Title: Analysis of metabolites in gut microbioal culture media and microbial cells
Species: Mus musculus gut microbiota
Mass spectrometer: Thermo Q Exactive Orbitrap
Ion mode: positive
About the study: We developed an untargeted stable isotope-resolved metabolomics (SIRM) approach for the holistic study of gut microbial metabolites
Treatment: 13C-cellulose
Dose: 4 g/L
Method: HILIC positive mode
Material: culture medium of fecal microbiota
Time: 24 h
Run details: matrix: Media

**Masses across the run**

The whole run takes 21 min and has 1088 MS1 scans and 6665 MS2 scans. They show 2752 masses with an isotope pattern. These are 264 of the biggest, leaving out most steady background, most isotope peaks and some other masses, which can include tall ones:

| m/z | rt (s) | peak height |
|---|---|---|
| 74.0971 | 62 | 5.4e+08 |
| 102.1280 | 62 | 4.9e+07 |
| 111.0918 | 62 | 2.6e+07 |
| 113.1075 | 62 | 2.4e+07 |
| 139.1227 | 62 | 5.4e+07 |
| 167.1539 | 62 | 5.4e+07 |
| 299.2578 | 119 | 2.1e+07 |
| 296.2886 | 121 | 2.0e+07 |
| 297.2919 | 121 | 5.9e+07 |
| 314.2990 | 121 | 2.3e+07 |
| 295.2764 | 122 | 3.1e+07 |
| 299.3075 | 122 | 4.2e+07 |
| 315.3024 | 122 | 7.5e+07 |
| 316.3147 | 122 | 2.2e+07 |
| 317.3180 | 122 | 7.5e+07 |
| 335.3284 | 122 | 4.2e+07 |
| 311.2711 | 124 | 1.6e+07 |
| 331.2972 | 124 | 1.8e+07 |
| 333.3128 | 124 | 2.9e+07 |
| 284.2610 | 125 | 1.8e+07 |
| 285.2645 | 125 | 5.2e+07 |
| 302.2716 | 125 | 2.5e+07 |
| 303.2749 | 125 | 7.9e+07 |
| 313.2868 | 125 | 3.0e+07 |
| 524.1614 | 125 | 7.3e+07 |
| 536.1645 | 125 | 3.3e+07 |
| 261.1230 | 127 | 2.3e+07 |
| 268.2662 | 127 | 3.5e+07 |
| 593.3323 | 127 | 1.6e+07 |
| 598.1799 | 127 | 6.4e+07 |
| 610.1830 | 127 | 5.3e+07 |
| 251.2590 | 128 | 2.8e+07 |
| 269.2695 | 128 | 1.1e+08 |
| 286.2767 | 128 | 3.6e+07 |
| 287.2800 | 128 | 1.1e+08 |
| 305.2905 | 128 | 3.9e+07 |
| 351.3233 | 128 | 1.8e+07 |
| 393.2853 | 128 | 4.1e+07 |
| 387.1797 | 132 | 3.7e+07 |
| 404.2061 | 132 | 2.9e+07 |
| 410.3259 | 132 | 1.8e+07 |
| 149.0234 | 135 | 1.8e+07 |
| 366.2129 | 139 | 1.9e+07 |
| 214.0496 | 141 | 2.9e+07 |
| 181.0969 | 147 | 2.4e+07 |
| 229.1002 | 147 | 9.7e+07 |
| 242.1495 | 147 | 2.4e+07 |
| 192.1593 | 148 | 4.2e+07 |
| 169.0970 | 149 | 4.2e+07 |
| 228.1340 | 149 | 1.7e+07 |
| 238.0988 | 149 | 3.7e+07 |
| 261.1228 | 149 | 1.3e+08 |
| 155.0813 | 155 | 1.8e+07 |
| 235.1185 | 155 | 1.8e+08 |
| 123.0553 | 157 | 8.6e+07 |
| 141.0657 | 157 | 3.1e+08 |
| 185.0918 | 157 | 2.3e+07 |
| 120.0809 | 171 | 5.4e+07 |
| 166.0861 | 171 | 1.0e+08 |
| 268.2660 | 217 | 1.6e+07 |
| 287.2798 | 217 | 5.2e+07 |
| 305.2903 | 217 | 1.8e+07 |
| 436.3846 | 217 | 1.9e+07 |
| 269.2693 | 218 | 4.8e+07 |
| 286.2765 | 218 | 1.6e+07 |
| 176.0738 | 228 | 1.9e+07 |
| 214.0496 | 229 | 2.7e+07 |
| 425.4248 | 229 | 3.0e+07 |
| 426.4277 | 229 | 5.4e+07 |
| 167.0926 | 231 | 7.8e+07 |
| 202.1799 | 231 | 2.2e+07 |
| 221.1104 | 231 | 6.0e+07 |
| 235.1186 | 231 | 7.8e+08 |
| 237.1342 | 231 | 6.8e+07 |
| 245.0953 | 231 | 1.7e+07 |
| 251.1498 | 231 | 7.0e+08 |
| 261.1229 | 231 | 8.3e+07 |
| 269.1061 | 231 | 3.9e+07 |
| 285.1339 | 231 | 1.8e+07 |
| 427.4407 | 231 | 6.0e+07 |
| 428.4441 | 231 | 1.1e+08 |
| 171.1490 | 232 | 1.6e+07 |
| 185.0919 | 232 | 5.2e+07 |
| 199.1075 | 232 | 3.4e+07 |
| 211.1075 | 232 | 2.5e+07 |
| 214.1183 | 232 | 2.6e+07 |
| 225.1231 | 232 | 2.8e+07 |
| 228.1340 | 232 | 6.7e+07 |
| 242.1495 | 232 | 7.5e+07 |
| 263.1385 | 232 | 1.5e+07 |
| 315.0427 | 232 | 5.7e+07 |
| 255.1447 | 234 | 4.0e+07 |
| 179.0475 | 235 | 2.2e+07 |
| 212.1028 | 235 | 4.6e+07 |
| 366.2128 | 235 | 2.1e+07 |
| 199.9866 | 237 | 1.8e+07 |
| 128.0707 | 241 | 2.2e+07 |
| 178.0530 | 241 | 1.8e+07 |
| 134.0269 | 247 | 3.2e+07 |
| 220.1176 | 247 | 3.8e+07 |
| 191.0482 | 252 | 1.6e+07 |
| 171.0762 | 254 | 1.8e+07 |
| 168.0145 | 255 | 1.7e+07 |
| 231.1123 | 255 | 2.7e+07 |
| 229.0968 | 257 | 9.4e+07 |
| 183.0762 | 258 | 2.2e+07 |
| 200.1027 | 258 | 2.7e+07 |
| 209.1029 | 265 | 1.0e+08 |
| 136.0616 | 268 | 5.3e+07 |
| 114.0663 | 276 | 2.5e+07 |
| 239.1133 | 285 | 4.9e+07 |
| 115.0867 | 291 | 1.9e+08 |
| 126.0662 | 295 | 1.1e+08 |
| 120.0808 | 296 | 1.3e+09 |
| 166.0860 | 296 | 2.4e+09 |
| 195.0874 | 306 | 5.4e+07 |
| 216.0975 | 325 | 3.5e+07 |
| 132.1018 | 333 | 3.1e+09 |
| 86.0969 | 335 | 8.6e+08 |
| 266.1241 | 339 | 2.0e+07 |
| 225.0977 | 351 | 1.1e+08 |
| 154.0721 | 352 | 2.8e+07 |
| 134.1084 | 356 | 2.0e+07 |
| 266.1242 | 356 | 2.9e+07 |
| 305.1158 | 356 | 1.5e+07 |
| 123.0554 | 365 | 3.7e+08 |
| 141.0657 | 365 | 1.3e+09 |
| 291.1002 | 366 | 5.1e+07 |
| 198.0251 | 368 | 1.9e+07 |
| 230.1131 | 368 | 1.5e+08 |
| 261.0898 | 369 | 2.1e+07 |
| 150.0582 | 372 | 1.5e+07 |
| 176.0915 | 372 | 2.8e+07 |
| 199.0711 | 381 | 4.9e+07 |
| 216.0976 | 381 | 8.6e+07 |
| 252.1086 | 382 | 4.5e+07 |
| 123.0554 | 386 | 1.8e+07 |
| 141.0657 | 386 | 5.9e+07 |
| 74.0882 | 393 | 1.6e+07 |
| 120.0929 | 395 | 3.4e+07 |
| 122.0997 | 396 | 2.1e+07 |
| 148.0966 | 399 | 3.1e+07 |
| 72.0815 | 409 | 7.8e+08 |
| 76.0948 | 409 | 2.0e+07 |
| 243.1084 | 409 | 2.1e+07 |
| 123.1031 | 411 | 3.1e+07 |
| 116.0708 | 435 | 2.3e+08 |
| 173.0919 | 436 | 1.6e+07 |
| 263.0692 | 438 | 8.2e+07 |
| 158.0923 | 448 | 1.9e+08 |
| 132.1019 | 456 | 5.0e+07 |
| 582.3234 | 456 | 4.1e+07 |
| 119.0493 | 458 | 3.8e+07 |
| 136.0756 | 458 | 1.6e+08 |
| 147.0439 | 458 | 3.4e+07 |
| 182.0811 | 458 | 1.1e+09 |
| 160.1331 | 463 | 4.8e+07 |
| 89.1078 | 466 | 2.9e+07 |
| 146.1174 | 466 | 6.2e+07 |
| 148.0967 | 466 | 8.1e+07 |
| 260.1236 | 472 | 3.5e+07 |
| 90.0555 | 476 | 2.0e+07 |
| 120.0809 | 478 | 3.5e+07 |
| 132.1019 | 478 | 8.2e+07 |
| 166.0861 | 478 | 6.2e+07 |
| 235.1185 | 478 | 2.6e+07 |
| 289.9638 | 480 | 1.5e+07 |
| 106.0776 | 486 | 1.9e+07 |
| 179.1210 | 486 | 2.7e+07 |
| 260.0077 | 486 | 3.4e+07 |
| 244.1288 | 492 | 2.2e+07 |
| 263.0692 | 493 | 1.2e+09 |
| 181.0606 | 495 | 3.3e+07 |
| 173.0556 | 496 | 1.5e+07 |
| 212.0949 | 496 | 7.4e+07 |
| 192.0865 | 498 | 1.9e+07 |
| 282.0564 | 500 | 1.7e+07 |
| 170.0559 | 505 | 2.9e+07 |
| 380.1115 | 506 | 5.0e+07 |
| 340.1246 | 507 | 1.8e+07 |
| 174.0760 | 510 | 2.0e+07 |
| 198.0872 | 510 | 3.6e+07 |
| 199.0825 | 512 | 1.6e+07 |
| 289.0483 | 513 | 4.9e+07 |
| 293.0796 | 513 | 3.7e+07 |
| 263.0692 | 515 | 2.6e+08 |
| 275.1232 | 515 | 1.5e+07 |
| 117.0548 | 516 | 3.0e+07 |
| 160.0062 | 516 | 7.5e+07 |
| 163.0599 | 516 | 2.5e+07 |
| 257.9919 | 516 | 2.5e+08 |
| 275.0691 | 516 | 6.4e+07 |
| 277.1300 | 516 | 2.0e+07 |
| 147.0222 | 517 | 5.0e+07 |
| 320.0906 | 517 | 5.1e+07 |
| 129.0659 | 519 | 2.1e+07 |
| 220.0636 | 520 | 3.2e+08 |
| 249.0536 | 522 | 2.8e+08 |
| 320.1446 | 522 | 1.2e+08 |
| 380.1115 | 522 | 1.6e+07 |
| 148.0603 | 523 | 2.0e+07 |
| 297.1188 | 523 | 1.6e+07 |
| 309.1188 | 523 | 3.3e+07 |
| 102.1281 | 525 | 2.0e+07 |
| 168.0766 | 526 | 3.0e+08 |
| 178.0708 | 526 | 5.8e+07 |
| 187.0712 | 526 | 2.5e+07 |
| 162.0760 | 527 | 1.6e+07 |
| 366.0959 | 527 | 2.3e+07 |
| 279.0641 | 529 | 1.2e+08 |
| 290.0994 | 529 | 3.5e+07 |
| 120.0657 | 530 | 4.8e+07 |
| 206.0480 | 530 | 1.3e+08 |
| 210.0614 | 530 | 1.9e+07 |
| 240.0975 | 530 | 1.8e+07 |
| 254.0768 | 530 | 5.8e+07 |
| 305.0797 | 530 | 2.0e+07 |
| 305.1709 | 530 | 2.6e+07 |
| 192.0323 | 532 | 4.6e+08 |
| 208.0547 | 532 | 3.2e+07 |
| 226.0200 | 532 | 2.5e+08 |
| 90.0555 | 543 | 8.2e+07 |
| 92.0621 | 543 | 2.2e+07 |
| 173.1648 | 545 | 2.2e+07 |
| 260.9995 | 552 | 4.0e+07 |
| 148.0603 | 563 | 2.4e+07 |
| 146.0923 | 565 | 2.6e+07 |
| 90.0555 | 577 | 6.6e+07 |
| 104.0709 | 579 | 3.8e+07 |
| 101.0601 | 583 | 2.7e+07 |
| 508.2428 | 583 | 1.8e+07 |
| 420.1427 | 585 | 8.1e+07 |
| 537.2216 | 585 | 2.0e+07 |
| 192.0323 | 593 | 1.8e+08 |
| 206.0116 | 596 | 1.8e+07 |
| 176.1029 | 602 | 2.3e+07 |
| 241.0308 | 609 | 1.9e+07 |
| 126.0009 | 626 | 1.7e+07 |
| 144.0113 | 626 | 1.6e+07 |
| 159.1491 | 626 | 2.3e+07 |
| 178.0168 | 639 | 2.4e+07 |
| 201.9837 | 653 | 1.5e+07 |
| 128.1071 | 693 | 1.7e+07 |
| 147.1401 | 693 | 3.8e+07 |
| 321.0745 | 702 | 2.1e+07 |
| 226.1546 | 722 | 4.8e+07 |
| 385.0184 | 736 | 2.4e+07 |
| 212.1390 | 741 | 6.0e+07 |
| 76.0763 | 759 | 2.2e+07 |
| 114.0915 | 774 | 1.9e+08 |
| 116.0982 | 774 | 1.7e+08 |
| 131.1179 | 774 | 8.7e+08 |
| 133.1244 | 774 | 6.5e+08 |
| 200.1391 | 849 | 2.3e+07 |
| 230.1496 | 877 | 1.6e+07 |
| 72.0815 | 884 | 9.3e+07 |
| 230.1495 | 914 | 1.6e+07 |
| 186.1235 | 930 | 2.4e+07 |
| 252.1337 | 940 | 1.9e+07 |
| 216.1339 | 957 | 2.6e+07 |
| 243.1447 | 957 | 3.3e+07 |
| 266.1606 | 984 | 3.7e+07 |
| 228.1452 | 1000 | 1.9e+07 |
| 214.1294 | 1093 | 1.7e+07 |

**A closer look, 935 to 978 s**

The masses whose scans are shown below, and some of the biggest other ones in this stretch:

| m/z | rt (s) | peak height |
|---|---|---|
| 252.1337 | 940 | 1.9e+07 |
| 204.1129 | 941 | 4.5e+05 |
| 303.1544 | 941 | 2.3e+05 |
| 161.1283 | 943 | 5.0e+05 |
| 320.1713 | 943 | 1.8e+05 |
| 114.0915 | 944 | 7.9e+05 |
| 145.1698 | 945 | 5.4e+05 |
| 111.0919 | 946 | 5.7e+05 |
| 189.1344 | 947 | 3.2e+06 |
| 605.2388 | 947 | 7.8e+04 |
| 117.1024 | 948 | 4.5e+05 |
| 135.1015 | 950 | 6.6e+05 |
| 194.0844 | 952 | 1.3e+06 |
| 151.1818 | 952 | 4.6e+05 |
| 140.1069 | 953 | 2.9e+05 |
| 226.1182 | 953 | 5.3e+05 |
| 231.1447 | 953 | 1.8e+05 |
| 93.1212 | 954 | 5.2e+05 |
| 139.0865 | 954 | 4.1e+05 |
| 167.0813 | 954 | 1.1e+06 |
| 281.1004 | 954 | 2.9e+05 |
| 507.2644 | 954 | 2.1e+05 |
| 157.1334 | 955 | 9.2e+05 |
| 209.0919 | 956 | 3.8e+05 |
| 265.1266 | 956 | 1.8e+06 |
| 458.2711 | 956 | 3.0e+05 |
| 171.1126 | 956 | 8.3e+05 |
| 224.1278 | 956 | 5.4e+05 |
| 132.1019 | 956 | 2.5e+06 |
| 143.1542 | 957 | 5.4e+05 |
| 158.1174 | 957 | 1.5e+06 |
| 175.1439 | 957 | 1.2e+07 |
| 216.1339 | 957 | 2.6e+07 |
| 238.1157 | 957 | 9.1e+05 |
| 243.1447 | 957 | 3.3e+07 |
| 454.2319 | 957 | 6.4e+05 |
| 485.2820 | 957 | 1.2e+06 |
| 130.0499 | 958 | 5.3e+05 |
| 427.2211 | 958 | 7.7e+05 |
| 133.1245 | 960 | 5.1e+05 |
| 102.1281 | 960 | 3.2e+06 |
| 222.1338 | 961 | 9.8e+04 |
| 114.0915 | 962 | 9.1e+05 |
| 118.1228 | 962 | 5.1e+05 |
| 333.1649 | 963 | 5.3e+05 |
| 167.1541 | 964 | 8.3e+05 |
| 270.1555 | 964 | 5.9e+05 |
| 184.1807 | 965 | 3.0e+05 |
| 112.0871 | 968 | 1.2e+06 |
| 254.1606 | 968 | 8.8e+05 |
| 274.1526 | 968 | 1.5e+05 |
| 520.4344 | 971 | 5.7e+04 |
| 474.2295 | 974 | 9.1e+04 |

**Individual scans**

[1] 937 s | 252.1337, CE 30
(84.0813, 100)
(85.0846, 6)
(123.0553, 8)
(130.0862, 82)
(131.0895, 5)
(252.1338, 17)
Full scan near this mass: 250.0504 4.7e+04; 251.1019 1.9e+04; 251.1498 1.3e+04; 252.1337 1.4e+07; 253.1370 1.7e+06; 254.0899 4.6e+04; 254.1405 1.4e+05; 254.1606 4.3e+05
Formula only (level 4): C12H17N3O3, [M+H]+.
Annotated peaks:
  m/z 252.1338 precursor
  m/z 130.0862 C6H12NO2+ (C6H6N2O lost)
  m/z 123.0553 C6H7N2O+ (C6H11NO2 lost)
  m/z 84.0813 C5H10N+ (C7H8N2O3 lost)

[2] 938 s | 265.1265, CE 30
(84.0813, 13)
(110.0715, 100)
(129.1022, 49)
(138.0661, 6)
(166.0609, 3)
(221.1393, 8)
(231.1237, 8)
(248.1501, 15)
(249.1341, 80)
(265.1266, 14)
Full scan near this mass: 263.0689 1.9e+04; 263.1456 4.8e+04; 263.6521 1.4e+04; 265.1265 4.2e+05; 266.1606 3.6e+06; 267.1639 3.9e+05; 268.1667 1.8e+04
The ion is C10H18N4NaO3+. Class: Carboxylic acids and derivatives. This ion alone may not settle the call.
Annotated peaks:
  m/z 265.1266 precursor
  m/z 138.0661 C6H8N3O+ (C4H10NNaO2 lost)
  m/z 129.1022 C6H13N2O+ (C4H5N2NaO2 lost)
  m/z 110.0715 C5H8N3+ (C5H10NNaO3 lost)
  m/z 84.0813 C5H10N+ (C5H8N3NaO3 lost)

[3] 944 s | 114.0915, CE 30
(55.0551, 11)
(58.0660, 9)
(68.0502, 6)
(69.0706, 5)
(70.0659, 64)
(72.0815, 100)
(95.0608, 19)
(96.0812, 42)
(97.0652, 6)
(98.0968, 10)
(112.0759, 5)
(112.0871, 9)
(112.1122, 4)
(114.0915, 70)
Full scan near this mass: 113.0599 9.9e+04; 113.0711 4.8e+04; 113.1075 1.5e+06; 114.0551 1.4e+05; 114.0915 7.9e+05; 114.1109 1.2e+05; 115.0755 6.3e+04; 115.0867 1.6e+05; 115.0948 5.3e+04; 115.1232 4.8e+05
The ion is C6H12NO+.
Annotated peaks:
  m/z 114.0915 precursor
  m/z 96.0812 C6H10N+ (H2O lost)
  m/z 72.0815 C4H10N+ (C2H2O lost)
  m/z 70.0659 C4H8N+ (C2H4O lost)
  m/z 69.0706 C5H9+ (CH3NO lost)
  m/z 68.0502 C4H6N+ (C2H6O lost)
  m/z 58.0660 C3H8N+ (C3H4O lost)
  m/z 55.0551 C4H7+ (C2H5NO lost)

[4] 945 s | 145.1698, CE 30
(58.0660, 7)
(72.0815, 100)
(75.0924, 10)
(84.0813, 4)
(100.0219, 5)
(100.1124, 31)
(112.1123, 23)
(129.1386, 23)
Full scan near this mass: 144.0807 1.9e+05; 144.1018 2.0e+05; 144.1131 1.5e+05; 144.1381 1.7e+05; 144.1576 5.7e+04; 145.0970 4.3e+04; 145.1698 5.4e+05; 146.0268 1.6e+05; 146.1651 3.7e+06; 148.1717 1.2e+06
The ion is C8H21N2+. Class: Organonitrogen compounds.
Annotated peaks:
  m/z 129.1386 C7H17N2+ (CH4 lost)
  m/z 100.1124 C6H14N+ (C2H7N lost)
  m/z 75.0924 C3H11N2+ (C5H10 lost)
  m/z 72.0815 C4H10N+ (C4H11N lost)
  m/z 58.0660 C3H8N+ (C5H13N lost)

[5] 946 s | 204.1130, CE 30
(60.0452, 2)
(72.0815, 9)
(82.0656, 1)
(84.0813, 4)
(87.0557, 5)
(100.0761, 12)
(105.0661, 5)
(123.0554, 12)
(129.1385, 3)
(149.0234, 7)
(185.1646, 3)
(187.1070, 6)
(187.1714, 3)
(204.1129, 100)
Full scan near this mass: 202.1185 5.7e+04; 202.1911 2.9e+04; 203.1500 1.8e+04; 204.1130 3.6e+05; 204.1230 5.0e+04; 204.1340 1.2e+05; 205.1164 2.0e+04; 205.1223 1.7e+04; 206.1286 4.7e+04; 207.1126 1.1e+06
Low-mass fragments fit 129.1385 C7H17N2+, 123.0554 C6H7N2O+, 100.0761 C5H10NO+, 87.0557 C3H7N2O+, 84.0813 C5H10N+, 82.0656 C5H8N+, 72.0815 C4H10N+. Ranked ion formulas (unconfirmed): C11H14N3O+ 0.44. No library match.

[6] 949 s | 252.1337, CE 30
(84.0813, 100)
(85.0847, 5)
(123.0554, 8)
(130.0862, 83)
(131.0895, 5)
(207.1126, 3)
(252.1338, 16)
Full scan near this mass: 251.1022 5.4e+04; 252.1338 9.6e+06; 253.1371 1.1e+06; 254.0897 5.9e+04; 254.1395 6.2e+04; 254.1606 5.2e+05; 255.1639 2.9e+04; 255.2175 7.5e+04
Ion C12H18N3O3+; neutral C12H17N3O3, RDBE 6; structure open.
Annotated peaks:
  m/z 252.1338 precursor
  m/z 130.0862 C6H12NO2+ (C6H6N2O lost)
  m/z 123.0554 C6H7N2O+ (C6H11NO2 lost)
  m/z 84.0813 C5H10N+ (C7H8N2O3 lost)

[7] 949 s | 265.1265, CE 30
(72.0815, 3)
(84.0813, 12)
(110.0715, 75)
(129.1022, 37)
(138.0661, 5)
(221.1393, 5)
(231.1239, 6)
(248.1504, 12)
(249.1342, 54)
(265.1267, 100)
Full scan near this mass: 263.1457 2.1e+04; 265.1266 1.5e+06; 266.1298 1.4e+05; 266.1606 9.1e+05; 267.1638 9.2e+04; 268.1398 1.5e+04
The ion is C10H18N4NaO3+. Class: Carboxylic acids and derivatives. This ion alone may not settle the call.
Annotated peaks:
  m/z 265.1267 precursor
  m/z 138.0661 C6H8N3O+ (C4H10NNaO2 lost)
  m/z 129.1022 C6H13N2O+ (C4H5N2NaO2 lost)
  m/z 110.0715 C5H8N3+ (C5H10NNaO3 lost)
  m/z 84.0813 C5H10N+ (C5H8N3NaO3 lost)

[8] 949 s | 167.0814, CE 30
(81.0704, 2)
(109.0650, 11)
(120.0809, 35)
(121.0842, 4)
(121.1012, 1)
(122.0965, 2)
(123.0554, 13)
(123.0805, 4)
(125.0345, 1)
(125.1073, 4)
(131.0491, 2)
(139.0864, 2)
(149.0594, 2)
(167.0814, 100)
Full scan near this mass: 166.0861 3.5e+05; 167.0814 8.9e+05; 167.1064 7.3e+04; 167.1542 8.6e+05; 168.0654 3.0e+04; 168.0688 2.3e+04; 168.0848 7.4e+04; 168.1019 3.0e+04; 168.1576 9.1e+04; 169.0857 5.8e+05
The ion is C8H11N2O2+. The spectrum may be mixed.

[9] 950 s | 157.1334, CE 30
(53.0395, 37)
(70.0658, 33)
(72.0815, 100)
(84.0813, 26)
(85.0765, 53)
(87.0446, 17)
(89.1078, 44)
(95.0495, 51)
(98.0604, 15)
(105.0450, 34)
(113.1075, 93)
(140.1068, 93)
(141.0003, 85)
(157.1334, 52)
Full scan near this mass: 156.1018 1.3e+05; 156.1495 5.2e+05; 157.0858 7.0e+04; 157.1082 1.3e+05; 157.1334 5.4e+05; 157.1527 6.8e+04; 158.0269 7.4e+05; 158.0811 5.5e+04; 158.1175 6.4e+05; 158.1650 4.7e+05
Ion C8H17N2O+, likely [M+H]+ of C8H16N2O; structure open.
Annotated peaks:
  m/z 157.1334 precursor
  m/z 140.1068 C8H14NO+ (NH3 lost)
  m/z 113.1075 C6H13N2+ (C2H4O lost)
  m/z 98.0604 C5H8NO+ (C3H9N lost)
  m/z 89.1078 C4H13N2+ (C4H4O lost)
  m/z 85.0765 C4H9N2+ (C4H8O lost)
  m/z 84.0813 C5H10N+ (C3H7NO lost)
  m/z 72.0815 C4H10N+ (C4H7NO lost)
  m/z 70.0658 C4H8N+ (C4H9NO lost)
  m/z 53.0395 C4H5+ (C4H12N2O lost)

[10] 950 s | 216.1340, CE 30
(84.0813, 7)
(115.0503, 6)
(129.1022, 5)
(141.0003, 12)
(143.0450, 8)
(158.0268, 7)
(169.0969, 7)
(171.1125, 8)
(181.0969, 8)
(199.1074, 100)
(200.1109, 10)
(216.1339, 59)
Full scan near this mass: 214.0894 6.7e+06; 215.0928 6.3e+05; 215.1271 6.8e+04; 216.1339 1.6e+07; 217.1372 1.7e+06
The ion is C9H18N3O3+. Class: Carboxylic acids and derivatives.
Annotated peaks:
  m/z 216.1339 precursor
  m/z 199.1074 C9H15N2O3+ (NH3 lost)
  m/z 181.0969 C9H13N2O2+ (H2O + NH3 lost)
  m/z 171.1125 C8H15N2O2+ (CH3NO lost)
  m/z 169.0969 C8H13N2O2+ (CH5NO lost)
  m/z 143.0450 C5H7N2O3+ (C4H11N lost)
  m/z 129.1022 C6H13N2O+ (C3H5NO2 lost)
  m/z 115.0503 C4H7N2O2+ (C5H11NO lost)
  m/z 84.0813 C5H10N+ (C4H8N2O3 lost)

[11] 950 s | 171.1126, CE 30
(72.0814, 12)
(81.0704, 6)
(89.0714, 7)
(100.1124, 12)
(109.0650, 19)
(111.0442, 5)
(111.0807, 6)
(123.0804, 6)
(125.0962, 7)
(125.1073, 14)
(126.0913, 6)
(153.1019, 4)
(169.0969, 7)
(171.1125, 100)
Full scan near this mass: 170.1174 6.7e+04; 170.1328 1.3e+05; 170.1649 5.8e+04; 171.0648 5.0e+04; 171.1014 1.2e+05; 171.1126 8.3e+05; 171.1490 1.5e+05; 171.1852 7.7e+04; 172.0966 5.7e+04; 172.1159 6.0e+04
The ion is C8H15N2O2+.
Annotated peaks:
  m/z 171.1125 precursor
  m/z 153.1019 C8H13N2O+ (H2O lost)
  m/z 126.0913 C7H12NO+ (CH3NO lost)
  m/z 125.1073 C7H13N2+ (CH2O2 lost)
  m/z 111.0807 C7H11O+ (CH4N2O lost)
  m/z 111.0442 C6H7O2+ (C2H8N2 lost)
  m/z 109.0650 C7H9O+ (CH6N2O lost)
  m/z 100.1124 C6H14N+ (C2HNO2 lost)
  m/z 89.0714 C3H9N2O+ (C5H6O lost)
  m/z 81.0704 C6H9+ (C2H6N2O2 lost)
  m/z 72.0814 C4H10N+ (C4H5NO2 lost)

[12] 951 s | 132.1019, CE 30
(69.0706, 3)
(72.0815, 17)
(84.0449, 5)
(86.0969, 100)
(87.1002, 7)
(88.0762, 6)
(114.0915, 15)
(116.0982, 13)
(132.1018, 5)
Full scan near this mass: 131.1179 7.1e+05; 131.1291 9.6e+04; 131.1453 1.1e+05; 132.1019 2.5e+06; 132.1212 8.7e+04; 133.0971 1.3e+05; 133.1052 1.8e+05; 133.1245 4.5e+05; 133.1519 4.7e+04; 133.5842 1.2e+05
Ion C6H14NO2+, likely [M+H]+ of C6H13NO2; structure open. Class: Carboxylic acids and derivatives.
Candidates for C6H13NO2 [M+H]+, with the chance of each:
  0.29 Leucine, CC(C)CC(N)C(=O)O
  0.10 Isoleucine, CCC(C)C(N)C(=O)O
  0.61 other
Annotated peaks:
  m/z 132.1018 precursor
  m/z 114.0915 C6H12NO+ (H2O lost)
  m/z 88.0762 C4H10NO+ (C2H4O lost)
  m/z 86.0969 C5H12N+ (CH2O2 lost)
  m/z 84.0449 C4H6NO+
  m/z 72.0815 C4H10N+ (C2H4O2 lost)

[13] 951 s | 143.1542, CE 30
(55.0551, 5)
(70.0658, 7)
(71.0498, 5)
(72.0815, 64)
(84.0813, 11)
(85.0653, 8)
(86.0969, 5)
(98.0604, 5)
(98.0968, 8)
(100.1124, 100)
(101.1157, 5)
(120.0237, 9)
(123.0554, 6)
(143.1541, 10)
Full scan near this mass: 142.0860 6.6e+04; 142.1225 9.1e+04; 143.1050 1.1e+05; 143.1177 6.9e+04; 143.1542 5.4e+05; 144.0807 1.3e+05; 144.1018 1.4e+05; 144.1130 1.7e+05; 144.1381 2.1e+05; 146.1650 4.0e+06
The ion is C8H19N2+.
Annotated peaks:
  m/z 143.1541 precursor
  m/z 100.1124 C6H14N+ (C2H5N lost)
  m/z 98.0968 C6H12N+ (C2H7N lost)
  m/z 86.0969 C5H12N+ (C3H7N lost)
  m/z 84.0813 C5H10N+ (C3H9N lost)
  m/z 72.0815 C4H10N+ (C4H9N lost)
  m/z 70.0658 C4H8N+ (C4H11N lost)
  m/z 55.0551 C4H7+ (C4H12N2 lost)

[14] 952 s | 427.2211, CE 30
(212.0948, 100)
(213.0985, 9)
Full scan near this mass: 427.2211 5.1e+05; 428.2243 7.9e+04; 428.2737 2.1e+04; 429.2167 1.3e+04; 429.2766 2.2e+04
Ranked ion formulas (unconfirmed): C25H32FN2OS+ 0.52. The first would be C25H31FN2OS as [M+H]+. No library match.

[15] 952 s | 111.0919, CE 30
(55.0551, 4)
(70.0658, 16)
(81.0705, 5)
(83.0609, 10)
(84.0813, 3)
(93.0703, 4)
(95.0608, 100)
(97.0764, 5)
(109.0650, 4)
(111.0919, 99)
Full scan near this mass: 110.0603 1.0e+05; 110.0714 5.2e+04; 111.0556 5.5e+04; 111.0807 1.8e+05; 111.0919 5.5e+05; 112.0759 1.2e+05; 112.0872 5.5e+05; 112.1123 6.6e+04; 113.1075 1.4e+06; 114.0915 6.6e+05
The ion is C6H11N2+.
Annotated peaks:
  m/z 111.0919 precursor
  m/z 97.0764 C5H9N2+ (CH2 lost)
  m/z 95.0608 C5H7N2+ (CH4 lost)
  m/z 83.0609 C4H7N2+ (C2H4 lost)
  m/z 70.0658 C4H8N+ (C2H3N lost)

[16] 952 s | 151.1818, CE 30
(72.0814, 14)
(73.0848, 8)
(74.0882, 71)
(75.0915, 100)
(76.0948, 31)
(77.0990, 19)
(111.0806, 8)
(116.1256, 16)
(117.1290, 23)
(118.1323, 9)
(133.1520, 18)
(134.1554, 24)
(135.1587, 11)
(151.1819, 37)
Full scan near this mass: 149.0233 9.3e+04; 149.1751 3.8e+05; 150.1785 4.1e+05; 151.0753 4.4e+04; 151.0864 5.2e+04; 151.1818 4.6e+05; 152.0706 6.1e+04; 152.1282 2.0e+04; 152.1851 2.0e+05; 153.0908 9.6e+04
Losses from the precursor: NH3 to 134.1554. No formula scored well. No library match.

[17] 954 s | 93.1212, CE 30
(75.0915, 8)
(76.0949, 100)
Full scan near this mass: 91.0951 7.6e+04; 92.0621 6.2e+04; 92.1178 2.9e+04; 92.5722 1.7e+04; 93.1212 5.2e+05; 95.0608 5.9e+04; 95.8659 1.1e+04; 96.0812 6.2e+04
Losses from the precursor: NH3 to 76.0949. No formula scored well. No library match.

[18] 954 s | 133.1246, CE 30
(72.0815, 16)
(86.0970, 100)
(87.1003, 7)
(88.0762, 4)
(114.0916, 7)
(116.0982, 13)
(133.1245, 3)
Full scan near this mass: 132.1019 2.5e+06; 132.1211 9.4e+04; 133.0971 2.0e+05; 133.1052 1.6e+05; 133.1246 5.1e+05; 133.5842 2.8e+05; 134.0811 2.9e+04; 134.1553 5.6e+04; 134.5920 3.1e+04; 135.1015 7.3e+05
The ion is C6H15N2O+. Class: Carboxylic acids and derivatives. The selected precursor is its M+2 isotope peak. The spectrum may be mixed.

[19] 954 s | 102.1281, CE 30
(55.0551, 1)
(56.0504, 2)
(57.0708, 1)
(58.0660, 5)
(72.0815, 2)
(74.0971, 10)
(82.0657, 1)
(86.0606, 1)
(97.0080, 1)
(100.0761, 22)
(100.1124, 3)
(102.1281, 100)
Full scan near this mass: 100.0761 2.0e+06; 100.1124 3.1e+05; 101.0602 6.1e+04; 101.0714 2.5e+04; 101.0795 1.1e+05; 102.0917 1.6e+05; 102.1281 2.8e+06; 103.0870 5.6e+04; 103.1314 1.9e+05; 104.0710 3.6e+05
Tentative composition C6H16N+.

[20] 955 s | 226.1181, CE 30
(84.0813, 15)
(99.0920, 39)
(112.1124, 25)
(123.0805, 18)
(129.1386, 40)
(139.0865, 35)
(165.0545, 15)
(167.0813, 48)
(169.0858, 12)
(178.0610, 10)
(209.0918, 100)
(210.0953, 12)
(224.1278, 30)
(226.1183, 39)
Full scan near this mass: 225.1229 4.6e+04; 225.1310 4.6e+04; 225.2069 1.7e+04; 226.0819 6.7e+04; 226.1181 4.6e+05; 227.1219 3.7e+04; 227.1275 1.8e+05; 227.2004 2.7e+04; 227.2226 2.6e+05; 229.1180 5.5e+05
Ion C10H16N3O3+, likely [M+H]+ of C10H15N3O3; structure open.
Annotated peaks:
  m/z 226.1183 precursor
  m/z 209.0918 C10H13N2O3+ (NH3 lost)
  m/z 178.0610 C8H8N3O2+
  m/z 167.0813 C8H11N2O2+ (C2H5NO lost)
  m/z 165.0545 C9H9O3+ (CH7N3 lost)
  m/z 139.0865 C7H11N2O+ (C3H5NO2 lost)
  m/z 123.0805 C8H11O+ (C2H5N3O2 lost)
  m/z 112.1124 C7H14N+ (C3H2N2O3 lost)
  m/z 99.0920 C5H11N2+ (C5H5NO3 lost)
  m/z 84.0813 C5H10N+ (C5H6N2O3 lost)

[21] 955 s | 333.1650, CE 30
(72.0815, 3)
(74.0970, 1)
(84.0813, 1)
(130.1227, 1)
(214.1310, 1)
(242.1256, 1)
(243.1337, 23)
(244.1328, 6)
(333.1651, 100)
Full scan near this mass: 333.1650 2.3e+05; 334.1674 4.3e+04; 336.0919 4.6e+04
Ranked ion formulas (unconfirmed): C14H25N2O7+ 0.62. The first would be C14H24N2O7 as [M+H]+. Under C14H25N2O7+: fragments: 243.1337 C11H19N2O4+, 84.0813 C5H10N+, 72.0815 C4H10N+. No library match.

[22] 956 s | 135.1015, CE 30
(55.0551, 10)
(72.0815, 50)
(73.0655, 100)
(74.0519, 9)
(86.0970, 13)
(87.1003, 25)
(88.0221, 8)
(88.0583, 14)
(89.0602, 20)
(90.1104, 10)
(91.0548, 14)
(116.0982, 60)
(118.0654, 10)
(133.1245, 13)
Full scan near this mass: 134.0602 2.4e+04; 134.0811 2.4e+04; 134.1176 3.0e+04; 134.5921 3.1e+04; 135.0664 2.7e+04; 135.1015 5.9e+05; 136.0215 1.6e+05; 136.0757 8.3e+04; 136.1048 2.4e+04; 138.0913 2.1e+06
Losses from the precursor: C2H6O to 89.0602. Low-mass fragments fit 89.0602 C4H9O2+, 86.0970 C5H12N+, 73.0655 C4H9O+, 72.0815 C4H10N+. No formula scored well. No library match.

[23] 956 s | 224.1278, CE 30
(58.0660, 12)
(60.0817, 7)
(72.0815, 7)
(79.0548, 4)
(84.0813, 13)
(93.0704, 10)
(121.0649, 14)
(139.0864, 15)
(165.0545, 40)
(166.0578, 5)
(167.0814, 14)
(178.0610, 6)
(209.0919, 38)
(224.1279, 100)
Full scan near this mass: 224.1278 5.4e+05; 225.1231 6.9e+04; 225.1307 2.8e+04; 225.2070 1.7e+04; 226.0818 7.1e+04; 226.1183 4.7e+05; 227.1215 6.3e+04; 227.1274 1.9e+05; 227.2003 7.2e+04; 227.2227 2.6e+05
The ion is C12H18NO3+. A better scan would help confirm this.
Annotated peaks:
  m/z 224.1279 precursor
  m/z 165.0545 C9H9O3+ (C3H9N lost)
  m/z 121.0649 C8H9O+ (C4H9NO2 lost)
  m/z 93.0704 C7H9+ (C5H9NO3 lost)
  m/z 84.0813 C5H10N+ (C7H8O3 lost)
  m/z 79.0548 C6H7+ (C6H11NO3 lost)
  m/z 72.0815 C4H10N+ (C8H8O3 lost)
  m/z 60.0817 C3H10N+ (C9H8O3 lost)
  m/z 58.0660 C3H8N+ (C9H10O3 lost)

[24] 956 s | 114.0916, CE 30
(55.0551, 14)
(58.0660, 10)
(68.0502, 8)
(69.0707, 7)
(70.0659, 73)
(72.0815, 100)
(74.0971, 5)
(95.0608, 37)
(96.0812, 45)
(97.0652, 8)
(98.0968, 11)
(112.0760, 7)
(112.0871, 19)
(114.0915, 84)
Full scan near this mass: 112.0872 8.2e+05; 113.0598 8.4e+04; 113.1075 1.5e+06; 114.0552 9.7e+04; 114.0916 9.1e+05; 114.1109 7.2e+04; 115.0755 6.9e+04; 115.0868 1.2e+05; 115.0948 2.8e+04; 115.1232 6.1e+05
Ion C6H12NO+, likely [M+H]+ of C6H11NO; structure open.
Annotated peaks:
  m/z 114.0915 precursor
  m/z 96.0812 C6H10N+ (H2O lost)
  m/z 72.0815 C4H10N+ (C2H2O lost)
  m/z 70.0659 C4H8N+ (C2H4O lost)
  m/z 69.0707 C5H9+ (CH3NO lost)
  m/z 68.0502 C4H6N+ (C2H6O lost)
  m/z 58.0660 C3H8N+ (C3H4O lost)
  m/z 55.0551 C4H7+ (C2H5NO lost)

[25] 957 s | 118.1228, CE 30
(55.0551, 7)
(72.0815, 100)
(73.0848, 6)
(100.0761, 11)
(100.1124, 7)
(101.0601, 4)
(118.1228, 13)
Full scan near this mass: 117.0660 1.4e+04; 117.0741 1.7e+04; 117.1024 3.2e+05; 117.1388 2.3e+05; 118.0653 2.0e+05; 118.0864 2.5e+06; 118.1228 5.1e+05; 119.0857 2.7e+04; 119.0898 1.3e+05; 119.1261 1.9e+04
Ion C6H16NO+, likely [M+H]+ of C6H15NO; structure open. A better scan would help confirm this. The spectrum may be mixed.
Candidates for C6H15NO [M+H]+, with the chance of each:
  0.37 N,N-Diethylethanolamine, CCN(CC)CCO
  0.63 other
Annotated peaks:
  m/z 118.1228 precursor
  m/z 100.1124 C6H14N+ (H2O lost)
  m/z 72.0815 C4H10N+ (C2H6O lost)
  m/z 55.0551 C4H7+

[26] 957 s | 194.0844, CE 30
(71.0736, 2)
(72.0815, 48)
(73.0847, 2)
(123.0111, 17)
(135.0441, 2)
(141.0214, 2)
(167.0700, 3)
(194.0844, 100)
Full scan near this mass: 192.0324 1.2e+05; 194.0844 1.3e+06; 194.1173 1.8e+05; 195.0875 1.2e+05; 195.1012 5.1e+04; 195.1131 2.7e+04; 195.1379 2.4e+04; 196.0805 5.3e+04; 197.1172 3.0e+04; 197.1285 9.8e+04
Tentative composition C7H16NO3S+.
Annotated peaks:
  m/z 194.0844 precursor
  m/z 123.0111 C3H7O3S+ (C4H9N lost)
  m/z 72.0815 C4H10N+ (C3H6O3S lost)

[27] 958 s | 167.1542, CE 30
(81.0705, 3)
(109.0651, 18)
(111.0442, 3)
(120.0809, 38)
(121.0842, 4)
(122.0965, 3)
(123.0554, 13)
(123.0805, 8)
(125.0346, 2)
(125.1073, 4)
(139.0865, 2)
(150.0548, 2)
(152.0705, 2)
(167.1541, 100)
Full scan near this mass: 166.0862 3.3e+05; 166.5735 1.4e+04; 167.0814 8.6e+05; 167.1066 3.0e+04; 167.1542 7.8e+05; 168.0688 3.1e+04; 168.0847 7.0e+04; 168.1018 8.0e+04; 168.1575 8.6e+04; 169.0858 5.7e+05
The ion is C10H19N2+. This ion alone may not settle the call. The spectrum may be mixed.

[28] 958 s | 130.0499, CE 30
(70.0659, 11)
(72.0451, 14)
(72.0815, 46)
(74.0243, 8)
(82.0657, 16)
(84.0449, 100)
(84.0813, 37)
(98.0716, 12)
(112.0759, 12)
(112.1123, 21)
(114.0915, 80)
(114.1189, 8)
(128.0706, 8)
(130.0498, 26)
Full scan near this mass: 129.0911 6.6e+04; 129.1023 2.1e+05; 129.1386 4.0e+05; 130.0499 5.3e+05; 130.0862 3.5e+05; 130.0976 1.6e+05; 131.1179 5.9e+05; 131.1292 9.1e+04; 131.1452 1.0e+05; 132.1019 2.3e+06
Ion C5H8NO3+, likely [M+H]+ of C5H7NO3; structure open. The spectrum may be mixed.

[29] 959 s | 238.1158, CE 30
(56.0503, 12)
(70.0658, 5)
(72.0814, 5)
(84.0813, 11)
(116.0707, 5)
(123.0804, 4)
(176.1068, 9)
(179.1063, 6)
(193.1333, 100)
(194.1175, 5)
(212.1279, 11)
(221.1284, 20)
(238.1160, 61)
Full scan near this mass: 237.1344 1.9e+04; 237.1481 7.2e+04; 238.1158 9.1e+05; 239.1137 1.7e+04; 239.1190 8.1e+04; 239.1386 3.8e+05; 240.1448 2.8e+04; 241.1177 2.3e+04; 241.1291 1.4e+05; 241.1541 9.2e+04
The ion is C9H17N3NaO3+. This ion alone may not settle the call. Some main peaks are unassigned, so the spectrum may be mixed.

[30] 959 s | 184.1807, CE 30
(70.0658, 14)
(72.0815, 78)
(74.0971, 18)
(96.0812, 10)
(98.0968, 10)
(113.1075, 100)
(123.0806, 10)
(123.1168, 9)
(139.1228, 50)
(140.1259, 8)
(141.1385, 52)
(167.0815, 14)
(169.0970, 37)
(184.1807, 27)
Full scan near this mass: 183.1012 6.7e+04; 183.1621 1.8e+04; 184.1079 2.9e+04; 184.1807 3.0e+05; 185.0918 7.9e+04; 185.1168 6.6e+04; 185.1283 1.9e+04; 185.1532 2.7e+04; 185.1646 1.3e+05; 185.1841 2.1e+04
Ion C10H22N3+, likely [M+H]+ of C10H21N3; structure open.
Annotated peaks:
  m/z 184.1807 precursor
  m/z 141.1385 C8H17N2+ (C2H5N lost)
  m/z 139.1228 C8H15N2+ (C2H7N lost)
  m/z 123.1168 C9H15+ (CH7N3 lost)
  m/z 113.1075 C6H13N2+ (C4H9N lost)
  m/z 98.0968 C6H12N+ (C4H10N2 lost)
  m/z 96.0812 C6H10N+ (C4H12N2 lost)
  m/z 74.0971 C4H12N+ (C6H10N2 lost)
  m/z 72.0815 C4H10N+ (C6H12N2 lost)
  m/z 70.0658 C4H8N+ (C6H14N2 lost)

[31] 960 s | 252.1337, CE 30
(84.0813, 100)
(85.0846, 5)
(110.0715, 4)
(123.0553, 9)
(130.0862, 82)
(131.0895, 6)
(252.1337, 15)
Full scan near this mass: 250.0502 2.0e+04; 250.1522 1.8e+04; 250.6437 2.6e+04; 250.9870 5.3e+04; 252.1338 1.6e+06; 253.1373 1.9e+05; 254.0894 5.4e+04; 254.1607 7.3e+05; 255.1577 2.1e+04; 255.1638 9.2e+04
Ranked ion formulas (unconfirmed): C12H18N3O3+ 0.88. The first would be C12H17N3O3 as [M+H]+. Under C12H18N3O3+: assigned product ions: 130.0862 C6H12NO2+, 123.0553 C6H7N2O+, 110.0715 C5H8N3+, 84.0813 C5H10N+. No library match.

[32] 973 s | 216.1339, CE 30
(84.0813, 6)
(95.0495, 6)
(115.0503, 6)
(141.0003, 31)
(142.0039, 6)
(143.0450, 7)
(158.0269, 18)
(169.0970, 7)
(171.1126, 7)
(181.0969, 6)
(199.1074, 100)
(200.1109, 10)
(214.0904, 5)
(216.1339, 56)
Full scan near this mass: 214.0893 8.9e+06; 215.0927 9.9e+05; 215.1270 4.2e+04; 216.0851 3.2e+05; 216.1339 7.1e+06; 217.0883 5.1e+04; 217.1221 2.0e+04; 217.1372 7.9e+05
The ion is C9H18N3O3+.
Annotated peaks:
  m/z 216.1339 precursor
  m/z 199.1074 C9H15N2O3+ (NH3 lost)
  m/z 181.0969 C9H13N2O2+ (H2O + NH3 lost)
  m/z 171.1126 C8H15N2O2+ (CH3NO lost)
  m/z 169.0970 C8H13N2O2+ (CH5NO lost)
  m/z 143.0450 C5H7N2O3+ (C4H11N lost)
  m/z 115.0503 C4H7N2O2+ (C5H11NO lost)
  m/z 95.0495 C6H7O+ (C3H11N3O2 lost)
  m/z 84.0813 C5H10N+ (C4H8N2O3 lost)

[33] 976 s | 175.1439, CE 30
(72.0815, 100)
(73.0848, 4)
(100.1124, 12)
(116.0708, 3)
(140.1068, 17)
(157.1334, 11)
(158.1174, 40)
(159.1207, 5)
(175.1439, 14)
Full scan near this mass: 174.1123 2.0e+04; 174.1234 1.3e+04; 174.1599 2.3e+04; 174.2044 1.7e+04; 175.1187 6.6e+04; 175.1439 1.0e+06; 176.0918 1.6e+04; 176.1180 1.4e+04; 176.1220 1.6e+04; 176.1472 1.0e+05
Ion C8H19N2O2+, likely [M+H]+ of C8H18N2O2; structure open.
Candidates for C8H18N2O2 [M+H]+, with the chance of each:
  0.10 4-(4-aminobutylamino)butanoic acid, NCCCCNCCCC(=O)O (in silico)
  0.03 CC(O)CC(=O)NCCCCN (in silico)
  0.87 other
Annotated peaks:
  m/z 175.1439 precursor
  m/z 158.1174 C8H16NO2+ (NH3 lost)
  m/z 157.1334 C8H17N2O+ (H2O lost)
  m/z 140.1068 C8H14NO+ (H2O + NH3 lost)
  m/z 100.1124 C6H14N+ (C2H5NO2 lost)
  m/z 72.0815 C4H10N+ (C4H9NO2 lost)

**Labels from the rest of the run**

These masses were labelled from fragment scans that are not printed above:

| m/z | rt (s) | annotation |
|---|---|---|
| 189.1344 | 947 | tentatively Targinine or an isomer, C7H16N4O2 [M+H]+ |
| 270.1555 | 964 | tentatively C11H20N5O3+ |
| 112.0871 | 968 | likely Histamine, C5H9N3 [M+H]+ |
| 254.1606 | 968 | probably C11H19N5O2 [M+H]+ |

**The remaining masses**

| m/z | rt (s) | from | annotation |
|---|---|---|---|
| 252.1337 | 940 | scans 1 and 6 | probably C12H17N3O3 [M+H]+ |
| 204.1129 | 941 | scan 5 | unlabelled |
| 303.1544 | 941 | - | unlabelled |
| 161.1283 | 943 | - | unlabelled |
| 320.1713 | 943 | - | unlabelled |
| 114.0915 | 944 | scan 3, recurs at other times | C6H12NO+ (perhaps background, or a peak's tail) |
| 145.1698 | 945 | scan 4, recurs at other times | C8H21N2+ (perhaps background, or a peak's tail) |
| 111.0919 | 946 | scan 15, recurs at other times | C6H11N2+ (perhaps background, or a peak's tail) |
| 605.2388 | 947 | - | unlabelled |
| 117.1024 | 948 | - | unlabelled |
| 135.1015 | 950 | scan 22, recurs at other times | unlabelled (perhaps background, or a peak's tail) |
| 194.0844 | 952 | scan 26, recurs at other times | tentatively C7H16NO3S+ (perhaps background, or a peak's tail) |
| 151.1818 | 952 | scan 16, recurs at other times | unlabelled (perhaps background, or a peak's tail) |
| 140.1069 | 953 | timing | probably an in-source fragment of the molecule that gives 175.1439 (C8H18N2O2) |
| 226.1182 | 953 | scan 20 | probably C10H15N3O3 [M+H]+ |
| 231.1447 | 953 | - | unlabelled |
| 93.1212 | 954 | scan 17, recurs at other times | unlabelled (perhaps background, or a peak's tail) |
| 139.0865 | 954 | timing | probably an in-source fragment of the molecule that gives 226.1182 (C10H15N3O3) |
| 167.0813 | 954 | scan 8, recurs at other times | probably C8H11N2O2+ (the spectrum may be mixed) (perhaps background, or a peak's tail) |
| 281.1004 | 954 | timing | probably [M+K]+ of the molecule that gives 265.1266 (C10H18N4O3) |
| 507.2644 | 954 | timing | probably [2M+Na]+ of the molecule that gives 265.1266 (C10H18N4O3) |
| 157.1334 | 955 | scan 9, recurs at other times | probably C8H16N2O [M+H]+ (perhaps background, or a peak's tail) |
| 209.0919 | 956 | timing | probably [M+H-NH3]+ of the molecule that gives 226.1182 (C10H15N3O3) |
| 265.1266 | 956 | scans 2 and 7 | probably C10H18N4NaO3+, which with 281.1004, 485.2820 and 507.2644 fits [M+Na]+ of C10H18N4O3 |
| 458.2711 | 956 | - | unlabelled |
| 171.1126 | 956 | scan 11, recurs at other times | C8H15N2O2+ (perhaps background, or a peak's tail) |
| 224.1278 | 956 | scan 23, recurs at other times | probably C12H18NO3+ (perhaps background, or a peak's tail) |
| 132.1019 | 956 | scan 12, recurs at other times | probably C6H13NO2 [M+H]+ (perhaps background, or a peak's tail) |
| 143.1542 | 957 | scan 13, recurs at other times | C8H19N2+ (perhaps background, or a peak's tail) |
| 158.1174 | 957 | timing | probably [M+H-NH3]+ of the molecule that gives 175.1439 (C8H18N2O2) |
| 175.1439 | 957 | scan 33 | probably C8H18N2O2 [M+H]+ |
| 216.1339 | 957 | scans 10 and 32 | C9H18N3O3+ |
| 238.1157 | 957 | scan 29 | probably C9H17N3NaO3+ (the spectrum may be mixed) |
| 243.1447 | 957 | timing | probably [M+NH4]+ of the molecule that gives 226.1182 (C10H15N3O3) |
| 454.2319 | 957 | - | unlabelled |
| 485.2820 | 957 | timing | probably [2M+H]+ of the molecule that gives 265.1266 (C10H18N4O3) |
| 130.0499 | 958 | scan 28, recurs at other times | probably C5H7NO3 [M+H]+ (the spectrum may be mixed) (perhaps background, or a peak's tail) |
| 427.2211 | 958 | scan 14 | unlabelled |
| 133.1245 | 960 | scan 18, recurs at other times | perhaps an isotope peak of C6H15N2O+ (perhaps background, or a peak's tail) |
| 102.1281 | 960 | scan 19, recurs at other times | tentatively C6H16N+ (perhaps background, or a peak's tail) |
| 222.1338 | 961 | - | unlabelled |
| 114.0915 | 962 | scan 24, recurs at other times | probably C6H11NO [M+H]+ (perhaps background, or a peak's tail) |
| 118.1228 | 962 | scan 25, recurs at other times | probably C6H15NO [M+H]+ (the spectrum may be mixed) (perhaps background, or a peak's tail) |
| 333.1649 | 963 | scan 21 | unlabelled |
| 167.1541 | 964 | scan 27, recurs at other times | probably C10H19N2+ (the spectrum may be mixed) (perhaps background, or a peak's tail) |
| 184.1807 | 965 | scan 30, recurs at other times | probably C10H21N3 [M+H]+ (perhaps background, or a peak's tail) |
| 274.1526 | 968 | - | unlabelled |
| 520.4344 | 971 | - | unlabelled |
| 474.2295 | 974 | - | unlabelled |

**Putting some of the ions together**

- At 953 s, 4 masses probably come from one molecule, C10H15N3O3: 226.1182 [M+H]+, 243.1447 [M+NH4]+, 209.0919 [M+H-NH3]+ and 139.0865 fragment.
- At 956 s, 4 masses probably come from one molecule, C10H18N4O3: 265.1266 [M+Na]+, 281.1004 [M+K]+, 485.2820 [2M+H]+ and 507.2644 [2M+Na]+.
- At 957 s, 3 masses probably come from one molecule, C8H18N2O2: 175.1439 [M+H]+, 158.1174 [M+H-NH3]+ and 140.1069 fragment.